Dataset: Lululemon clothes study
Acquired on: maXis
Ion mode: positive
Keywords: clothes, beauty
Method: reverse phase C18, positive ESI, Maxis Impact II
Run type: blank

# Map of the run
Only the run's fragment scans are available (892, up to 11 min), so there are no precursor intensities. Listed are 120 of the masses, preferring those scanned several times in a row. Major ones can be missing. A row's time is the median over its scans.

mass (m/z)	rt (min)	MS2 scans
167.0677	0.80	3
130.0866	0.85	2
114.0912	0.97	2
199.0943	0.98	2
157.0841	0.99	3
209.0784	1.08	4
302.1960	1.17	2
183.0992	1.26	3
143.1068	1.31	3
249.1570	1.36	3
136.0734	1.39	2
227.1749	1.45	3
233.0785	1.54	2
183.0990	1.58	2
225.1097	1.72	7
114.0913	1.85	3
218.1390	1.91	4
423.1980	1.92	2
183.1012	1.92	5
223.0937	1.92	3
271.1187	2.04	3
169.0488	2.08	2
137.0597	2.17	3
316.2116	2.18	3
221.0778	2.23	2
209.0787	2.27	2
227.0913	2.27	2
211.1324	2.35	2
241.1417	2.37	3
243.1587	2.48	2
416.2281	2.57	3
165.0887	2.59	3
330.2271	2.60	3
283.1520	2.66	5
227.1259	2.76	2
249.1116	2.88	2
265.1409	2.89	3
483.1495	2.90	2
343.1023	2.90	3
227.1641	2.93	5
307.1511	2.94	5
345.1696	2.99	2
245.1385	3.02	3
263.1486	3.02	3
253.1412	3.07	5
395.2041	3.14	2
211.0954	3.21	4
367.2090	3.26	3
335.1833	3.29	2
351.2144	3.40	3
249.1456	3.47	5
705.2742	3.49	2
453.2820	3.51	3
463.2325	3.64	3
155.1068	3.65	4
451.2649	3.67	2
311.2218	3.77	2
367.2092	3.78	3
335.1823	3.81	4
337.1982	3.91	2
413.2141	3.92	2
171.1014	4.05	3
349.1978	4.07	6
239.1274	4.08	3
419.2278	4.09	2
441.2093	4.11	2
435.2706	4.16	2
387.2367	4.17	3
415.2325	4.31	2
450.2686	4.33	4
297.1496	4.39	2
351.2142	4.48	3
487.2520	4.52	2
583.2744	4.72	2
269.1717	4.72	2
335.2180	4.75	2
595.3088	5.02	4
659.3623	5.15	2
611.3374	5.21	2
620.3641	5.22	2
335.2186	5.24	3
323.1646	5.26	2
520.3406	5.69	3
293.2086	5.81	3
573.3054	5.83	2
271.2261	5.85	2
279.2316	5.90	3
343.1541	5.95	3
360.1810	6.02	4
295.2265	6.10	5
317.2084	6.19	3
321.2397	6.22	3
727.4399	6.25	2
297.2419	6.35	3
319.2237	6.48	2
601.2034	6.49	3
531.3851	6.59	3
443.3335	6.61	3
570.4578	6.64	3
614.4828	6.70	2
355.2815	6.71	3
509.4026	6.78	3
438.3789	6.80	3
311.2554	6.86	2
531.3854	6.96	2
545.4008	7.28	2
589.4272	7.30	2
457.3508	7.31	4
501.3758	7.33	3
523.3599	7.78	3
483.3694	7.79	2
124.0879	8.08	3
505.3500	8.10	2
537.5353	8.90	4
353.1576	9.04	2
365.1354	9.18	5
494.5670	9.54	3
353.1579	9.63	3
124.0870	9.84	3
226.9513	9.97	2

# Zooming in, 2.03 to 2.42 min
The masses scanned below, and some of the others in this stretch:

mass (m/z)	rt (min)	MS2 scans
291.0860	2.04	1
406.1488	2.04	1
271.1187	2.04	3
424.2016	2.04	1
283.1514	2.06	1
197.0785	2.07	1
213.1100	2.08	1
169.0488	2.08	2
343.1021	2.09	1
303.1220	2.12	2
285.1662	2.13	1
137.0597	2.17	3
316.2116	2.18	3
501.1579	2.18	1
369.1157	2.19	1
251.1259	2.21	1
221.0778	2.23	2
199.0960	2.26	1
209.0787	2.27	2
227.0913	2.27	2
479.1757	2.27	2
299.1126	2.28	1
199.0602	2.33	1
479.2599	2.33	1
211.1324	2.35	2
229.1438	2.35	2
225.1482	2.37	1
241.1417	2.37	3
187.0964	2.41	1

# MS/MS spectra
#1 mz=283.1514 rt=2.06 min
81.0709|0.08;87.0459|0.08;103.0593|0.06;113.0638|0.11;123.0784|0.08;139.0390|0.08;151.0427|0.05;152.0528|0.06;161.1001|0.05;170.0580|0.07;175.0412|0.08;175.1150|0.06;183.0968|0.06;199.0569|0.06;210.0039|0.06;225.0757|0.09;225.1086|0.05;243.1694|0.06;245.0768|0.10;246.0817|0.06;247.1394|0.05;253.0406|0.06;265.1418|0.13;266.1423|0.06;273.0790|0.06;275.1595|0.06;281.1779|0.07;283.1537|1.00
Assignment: Best ion formula, uncertain: C15H23O5+. This scan alone may not settle the call.

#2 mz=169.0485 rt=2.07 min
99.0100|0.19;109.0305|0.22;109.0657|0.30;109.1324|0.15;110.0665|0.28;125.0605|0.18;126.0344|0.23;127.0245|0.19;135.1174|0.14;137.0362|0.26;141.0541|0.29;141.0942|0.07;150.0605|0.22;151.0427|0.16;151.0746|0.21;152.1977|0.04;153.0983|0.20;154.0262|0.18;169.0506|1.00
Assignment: Ion formula C8H9O4+; adduct and structure open. This scan alone may not settle the call.

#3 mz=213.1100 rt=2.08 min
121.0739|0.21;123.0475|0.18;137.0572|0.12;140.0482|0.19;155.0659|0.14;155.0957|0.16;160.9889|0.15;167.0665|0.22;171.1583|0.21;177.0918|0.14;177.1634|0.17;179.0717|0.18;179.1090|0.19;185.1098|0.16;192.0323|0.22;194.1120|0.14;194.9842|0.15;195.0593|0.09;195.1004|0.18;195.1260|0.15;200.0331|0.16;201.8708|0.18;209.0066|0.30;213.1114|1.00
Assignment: Best ion formula, uncertain: C11H17O4+. This scan alone may not settle the call. Some main peaks are unassigned, so the spectrum may be mixed.

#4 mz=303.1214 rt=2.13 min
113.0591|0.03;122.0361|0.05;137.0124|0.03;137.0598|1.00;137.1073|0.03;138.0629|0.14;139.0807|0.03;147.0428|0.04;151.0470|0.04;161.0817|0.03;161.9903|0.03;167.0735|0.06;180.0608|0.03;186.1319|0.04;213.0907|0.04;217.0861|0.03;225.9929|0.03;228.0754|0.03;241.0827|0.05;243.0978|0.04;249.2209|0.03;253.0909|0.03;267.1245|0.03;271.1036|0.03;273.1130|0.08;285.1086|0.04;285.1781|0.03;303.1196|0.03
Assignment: Best ion formula, uncertain: C17H19O5+. (p = 0.60).
Assigned peaks: 303.1196 = C17H19O5+ (precursor); 273.1130 = C16H17O4+; 213.0907 = C14H13O2+; 137.0598 = C8H9O2+

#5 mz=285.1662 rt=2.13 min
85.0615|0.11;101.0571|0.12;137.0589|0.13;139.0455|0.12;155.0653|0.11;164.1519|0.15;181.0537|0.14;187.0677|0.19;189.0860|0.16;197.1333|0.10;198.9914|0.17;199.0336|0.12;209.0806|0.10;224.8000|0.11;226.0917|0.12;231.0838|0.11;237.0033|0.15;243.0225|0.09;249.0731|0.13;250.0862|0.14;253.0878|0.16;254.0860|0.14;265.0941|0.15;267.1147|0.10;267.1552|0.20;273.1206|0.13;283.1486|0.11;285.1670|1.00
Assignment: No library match. No formula scored well. Mass differences fit H2O to 267.1552, C3H9N to 226.0917.

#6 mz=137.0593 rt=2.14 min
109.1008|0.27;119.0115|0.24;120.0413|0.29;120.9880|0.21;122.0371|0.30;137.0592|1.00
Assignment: Best ion formula, uncertain: C8H9O2+.

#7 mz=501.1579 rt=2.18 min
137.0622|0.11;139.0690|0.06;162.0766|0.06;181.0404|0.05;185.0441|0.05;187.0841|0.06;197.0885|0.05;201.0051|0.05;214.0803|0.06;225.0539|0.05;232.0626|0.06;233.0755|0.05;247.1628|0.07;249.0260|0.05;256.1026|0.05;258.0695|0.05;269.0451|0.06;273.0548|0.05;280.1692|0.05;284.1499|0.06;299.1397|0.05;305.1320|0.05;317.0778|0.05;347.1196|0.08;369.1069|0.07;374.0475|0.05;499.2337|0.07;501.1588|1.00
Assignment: Ion formula C20H30NaO13+; adduct and structure open. This ion alone may not settle the call.

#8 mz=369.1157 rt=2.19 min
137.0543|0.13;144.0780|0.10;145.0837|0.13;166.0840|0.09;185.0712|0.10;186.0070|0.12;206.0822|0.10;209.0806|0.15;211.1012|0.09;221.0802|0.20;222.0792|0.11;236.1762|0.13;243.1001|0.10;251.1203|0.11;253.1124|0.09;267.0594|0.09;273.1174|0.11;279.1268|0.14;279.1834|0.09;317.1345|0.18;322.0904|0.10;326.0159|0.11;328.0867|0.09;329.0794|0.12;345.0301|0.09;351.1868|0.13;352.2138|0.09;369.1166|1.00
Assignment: Best ion formula, uncertain: C15H22NaO9+. This ion alone may not settle the call.

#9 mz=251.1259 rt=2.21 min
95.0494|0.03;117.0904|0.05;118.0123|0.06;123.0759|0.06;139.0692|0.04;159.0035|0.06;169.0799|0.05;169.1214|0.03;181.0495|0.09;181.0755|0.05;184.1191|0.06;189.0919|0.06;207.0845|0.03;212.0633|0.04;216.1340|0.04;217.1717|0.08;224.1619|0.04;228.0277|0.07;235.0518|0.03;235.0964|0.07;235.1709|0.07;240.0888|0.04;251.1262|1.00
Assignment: Best ion formula, uncertain: C12H20NaO4+. This scan alone may not settle the call.

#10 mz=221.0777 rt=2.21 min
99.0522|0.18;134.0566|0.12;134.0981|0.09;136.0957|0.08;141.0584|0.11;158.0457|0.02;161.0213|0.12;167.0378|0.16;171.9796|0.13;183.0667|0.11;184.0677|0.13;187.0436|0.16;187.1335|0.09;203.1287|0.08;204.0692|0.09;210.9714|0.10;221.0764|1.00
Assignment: Ion formula C10H14NaO4+; adduct and structure open. This ion alone may not settle the call.

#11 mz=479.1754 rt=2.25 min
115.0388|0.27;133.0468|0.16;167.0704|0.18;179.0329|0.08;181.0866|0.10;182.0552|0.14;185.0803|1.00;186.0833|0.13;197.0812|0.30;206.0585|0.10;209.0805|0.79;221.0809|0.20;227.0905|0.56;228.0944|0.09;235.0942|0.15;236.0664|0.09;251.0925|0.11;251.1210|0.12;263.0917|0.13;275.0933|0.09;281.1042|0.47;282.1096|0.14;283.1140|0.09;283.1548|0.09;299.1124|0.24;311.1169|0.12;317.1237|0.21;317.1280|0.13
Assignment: [M+H]+ of C20H30O13; probably Kelampayoside A, COc1cc(OC2OC(COC3OCC(O)(CO)C3O)C(O)C(O)C2O)cc(OC)c1OC or a near isomer. (p = 0.86).
Chance of each structure for C20H30O13 [M+H]+: Kelampayoside A, COc1cc(OC2OC(COC3OCC(O)(CO)C3O)C(O)C(O)C2O)cc(OC)c1OC, p=24%; COc1cc(OC2OC(COC3OCC(O)C(O)C3O)C(O)C(O)C2O)cc(OC)c1OC, p=3%; something else, p=73%
Assigned peaks: 317.1237 = C14H21O8+; 299.1124 = C14H19O7+; 283.1548 = C15H23O5+; 281.1042 = C14H17O6+; 263.0917 = C14H15O5+; 251.0925 = C13H15O5+; 235.0942 = C13H15O4+; 227.0905 = C11H15O5+; 221.0809 = C12H13O4+; 209.0805 = C11H13O4+; 197.0812 = C10H13O4+; 185.0803 = C9H13O4+; 181.0866 = C10H13O3+; 179.0329 = C9H7O4+; 167.0704 = C9H11O3+; 115.0388 = C5H7O3+

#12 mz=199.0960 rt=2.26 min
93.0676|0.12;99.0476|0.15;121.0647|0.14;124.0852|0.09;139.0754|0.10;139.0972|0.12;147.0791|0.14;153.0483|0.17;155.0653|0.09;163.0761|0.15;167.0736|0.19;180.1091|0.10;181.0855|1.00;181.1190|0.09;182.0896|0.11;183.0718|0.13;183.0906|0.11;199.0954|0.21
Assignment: Best ion formula, uncertain: C10H15O4+.

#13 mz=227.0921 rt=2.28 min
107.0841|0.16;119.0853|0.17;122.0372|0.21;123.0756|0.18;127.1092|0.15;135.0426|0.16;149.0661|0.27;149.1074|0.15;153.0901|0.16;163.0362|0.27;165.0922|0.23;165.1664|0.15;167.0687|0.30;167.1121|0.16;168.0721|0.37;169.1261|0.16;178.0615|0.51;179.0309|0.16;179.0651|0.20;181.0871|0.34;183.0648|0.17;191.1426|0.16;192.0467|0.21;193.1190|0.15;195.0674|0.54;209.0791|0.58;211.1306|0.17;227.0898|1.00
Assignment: Best ion formula, uncertain: C11H15O5+. May be an in-source fragment.

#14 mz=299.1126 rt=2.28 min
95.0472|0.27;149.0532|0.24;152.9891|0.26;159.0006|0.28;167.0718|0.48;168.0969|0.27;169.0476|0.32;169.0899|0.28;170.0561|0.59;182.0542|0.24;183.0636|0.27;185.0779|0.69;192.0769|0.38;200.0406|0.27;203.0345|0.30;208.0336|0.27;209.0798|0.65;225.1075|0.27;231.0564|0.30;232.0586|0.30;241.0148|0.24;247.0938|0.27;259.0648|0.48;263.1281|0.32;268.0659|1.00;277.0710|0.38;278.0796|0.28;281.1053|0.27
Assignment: Best ion formula, uncertain: C14H19O7+. May be an in-source fragment. Some main peaks are unassigned, so the spectrum may be mixed.

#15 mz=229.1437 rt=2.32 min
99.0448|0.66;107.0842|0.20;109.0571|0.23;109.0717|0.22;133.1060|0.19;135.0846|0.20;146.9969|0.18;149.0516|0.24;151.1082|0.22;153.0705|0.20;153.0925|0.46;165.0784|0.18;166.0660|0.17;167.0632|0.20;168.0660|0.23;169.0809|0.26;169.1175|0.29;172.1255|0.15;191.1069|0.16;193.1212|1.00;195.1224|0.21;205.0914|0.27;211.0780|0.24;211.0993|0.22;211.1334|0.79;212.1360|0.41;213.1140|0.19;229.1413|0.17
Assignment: Best ion formula, uncertain: C12H21O4+. Some main peaks are unassigned, so the spectrum may be mixed.

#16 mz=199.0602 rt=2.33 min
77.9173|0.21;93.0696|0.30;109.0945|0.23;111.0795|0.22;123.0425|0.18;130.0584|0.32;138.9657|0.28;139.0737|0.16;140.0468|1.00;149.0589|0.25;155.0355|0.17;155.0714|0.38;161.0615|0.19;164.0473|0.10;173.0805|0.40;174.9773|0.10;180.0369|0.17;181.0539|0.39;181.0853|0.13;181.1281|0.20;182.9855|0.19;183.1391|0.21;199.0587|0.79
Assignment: Tentatively Syringic acid, COc1cc(C(=O)O)cc(OC)c1O or a related isomer (C9H10O5, [M+H]+).

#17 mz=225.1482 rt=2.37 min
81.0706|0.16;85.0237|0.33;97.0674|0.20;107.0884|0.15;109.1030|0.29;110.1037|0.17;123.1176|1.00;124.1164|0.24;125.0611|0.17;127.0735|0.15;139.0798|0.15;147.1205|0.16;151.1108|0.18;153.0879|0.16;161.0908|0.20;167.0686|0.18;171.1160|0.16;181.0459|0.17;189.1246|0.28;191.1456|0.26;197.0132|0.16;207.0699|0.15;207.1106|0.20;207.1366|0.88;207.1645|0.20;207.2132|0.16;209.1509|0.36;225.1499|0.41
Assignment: Ion formula C13H21O3+; adduct and structure open. Some main peaks are unassigned, so the spectrum may be mixed.

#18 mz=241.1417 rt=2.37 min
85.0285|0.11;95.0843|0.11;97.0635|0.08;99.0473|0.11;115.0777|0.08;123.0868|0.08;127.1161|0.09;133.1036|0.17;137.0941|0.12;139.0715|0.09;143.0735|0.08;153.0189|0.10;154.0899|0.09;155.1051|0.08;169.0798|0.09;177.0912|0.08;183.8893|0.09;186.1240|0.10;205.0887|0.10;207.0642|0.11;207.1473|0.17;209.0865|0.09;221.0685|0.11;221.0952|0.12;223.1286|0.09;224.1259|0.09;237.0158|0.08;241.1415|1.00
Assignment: Best ion formula, uncertain: C13H21O4+. This scan alone may not settle the call.

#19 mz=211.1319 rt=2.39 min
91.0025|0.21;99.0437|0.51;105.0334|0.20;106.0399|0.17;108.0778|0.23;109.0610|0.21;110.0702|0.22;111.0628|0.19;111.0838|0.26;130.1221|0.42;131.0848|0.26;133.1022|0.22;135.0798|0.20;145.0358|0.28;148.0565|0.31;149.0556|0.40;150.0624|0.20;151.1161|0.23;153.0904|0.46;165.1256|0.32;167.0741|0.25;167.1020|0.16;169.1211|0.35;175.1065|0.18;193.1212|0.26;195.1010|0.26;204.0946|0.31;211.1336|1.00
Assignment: Best ion formula, uncertain: C12H19O3+.

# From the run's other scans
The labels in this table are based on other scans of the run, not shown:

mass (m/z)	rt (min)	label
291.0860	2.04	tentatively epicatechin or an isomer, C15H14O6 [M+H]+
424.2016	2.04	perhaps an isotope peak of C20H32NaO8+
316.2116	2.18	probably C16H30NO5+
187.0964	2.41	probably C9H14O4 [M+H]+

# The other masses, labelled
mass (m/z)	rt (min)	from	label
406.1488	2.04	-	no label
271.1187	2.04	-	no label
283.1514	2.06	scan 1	tentatively C15H23O5+
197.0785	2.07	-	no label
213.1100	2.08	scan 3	tentatively C11H17O4+ (the spectrum may be mixed)
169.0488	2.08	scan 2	probably C8H9O4+
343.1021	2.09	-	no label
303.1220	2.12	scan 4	tentatively C17H19O5+
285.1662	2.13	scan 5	no label
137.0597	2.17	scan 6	tentatively C8H9O2+
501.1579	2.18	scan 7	probably C20H30NaO13+
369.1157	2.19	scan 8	tentatively C15H22NaO9+
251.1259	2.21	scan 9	tentatively C12H20NaO4+
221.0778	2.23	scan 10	probably C10H14NaO4+
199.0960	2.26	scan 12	tentatively C10H15O4+
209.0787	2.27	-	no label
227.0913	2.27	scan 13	tentatively C11H15O5+
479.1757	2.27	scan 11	likely Kelampayoside A or an isomer, C20H30O13 [M+H]+
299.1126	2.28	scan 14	tentatively C14H19O7+ (the spectrum may be mixed)
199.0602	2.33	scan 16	tentatively Syringic acid or an isomer, C9H10O5 [M+H]+
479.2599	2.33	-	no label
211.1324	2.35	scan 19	tentatively C12H19O3+
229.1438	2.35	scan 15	tentatively C12H21O4+ (the spectrum may be mixed)
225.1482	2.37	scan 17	probably C13H21O3+ (the spectrum may be mixed)
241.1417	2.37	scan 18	tentatively C13H21O4+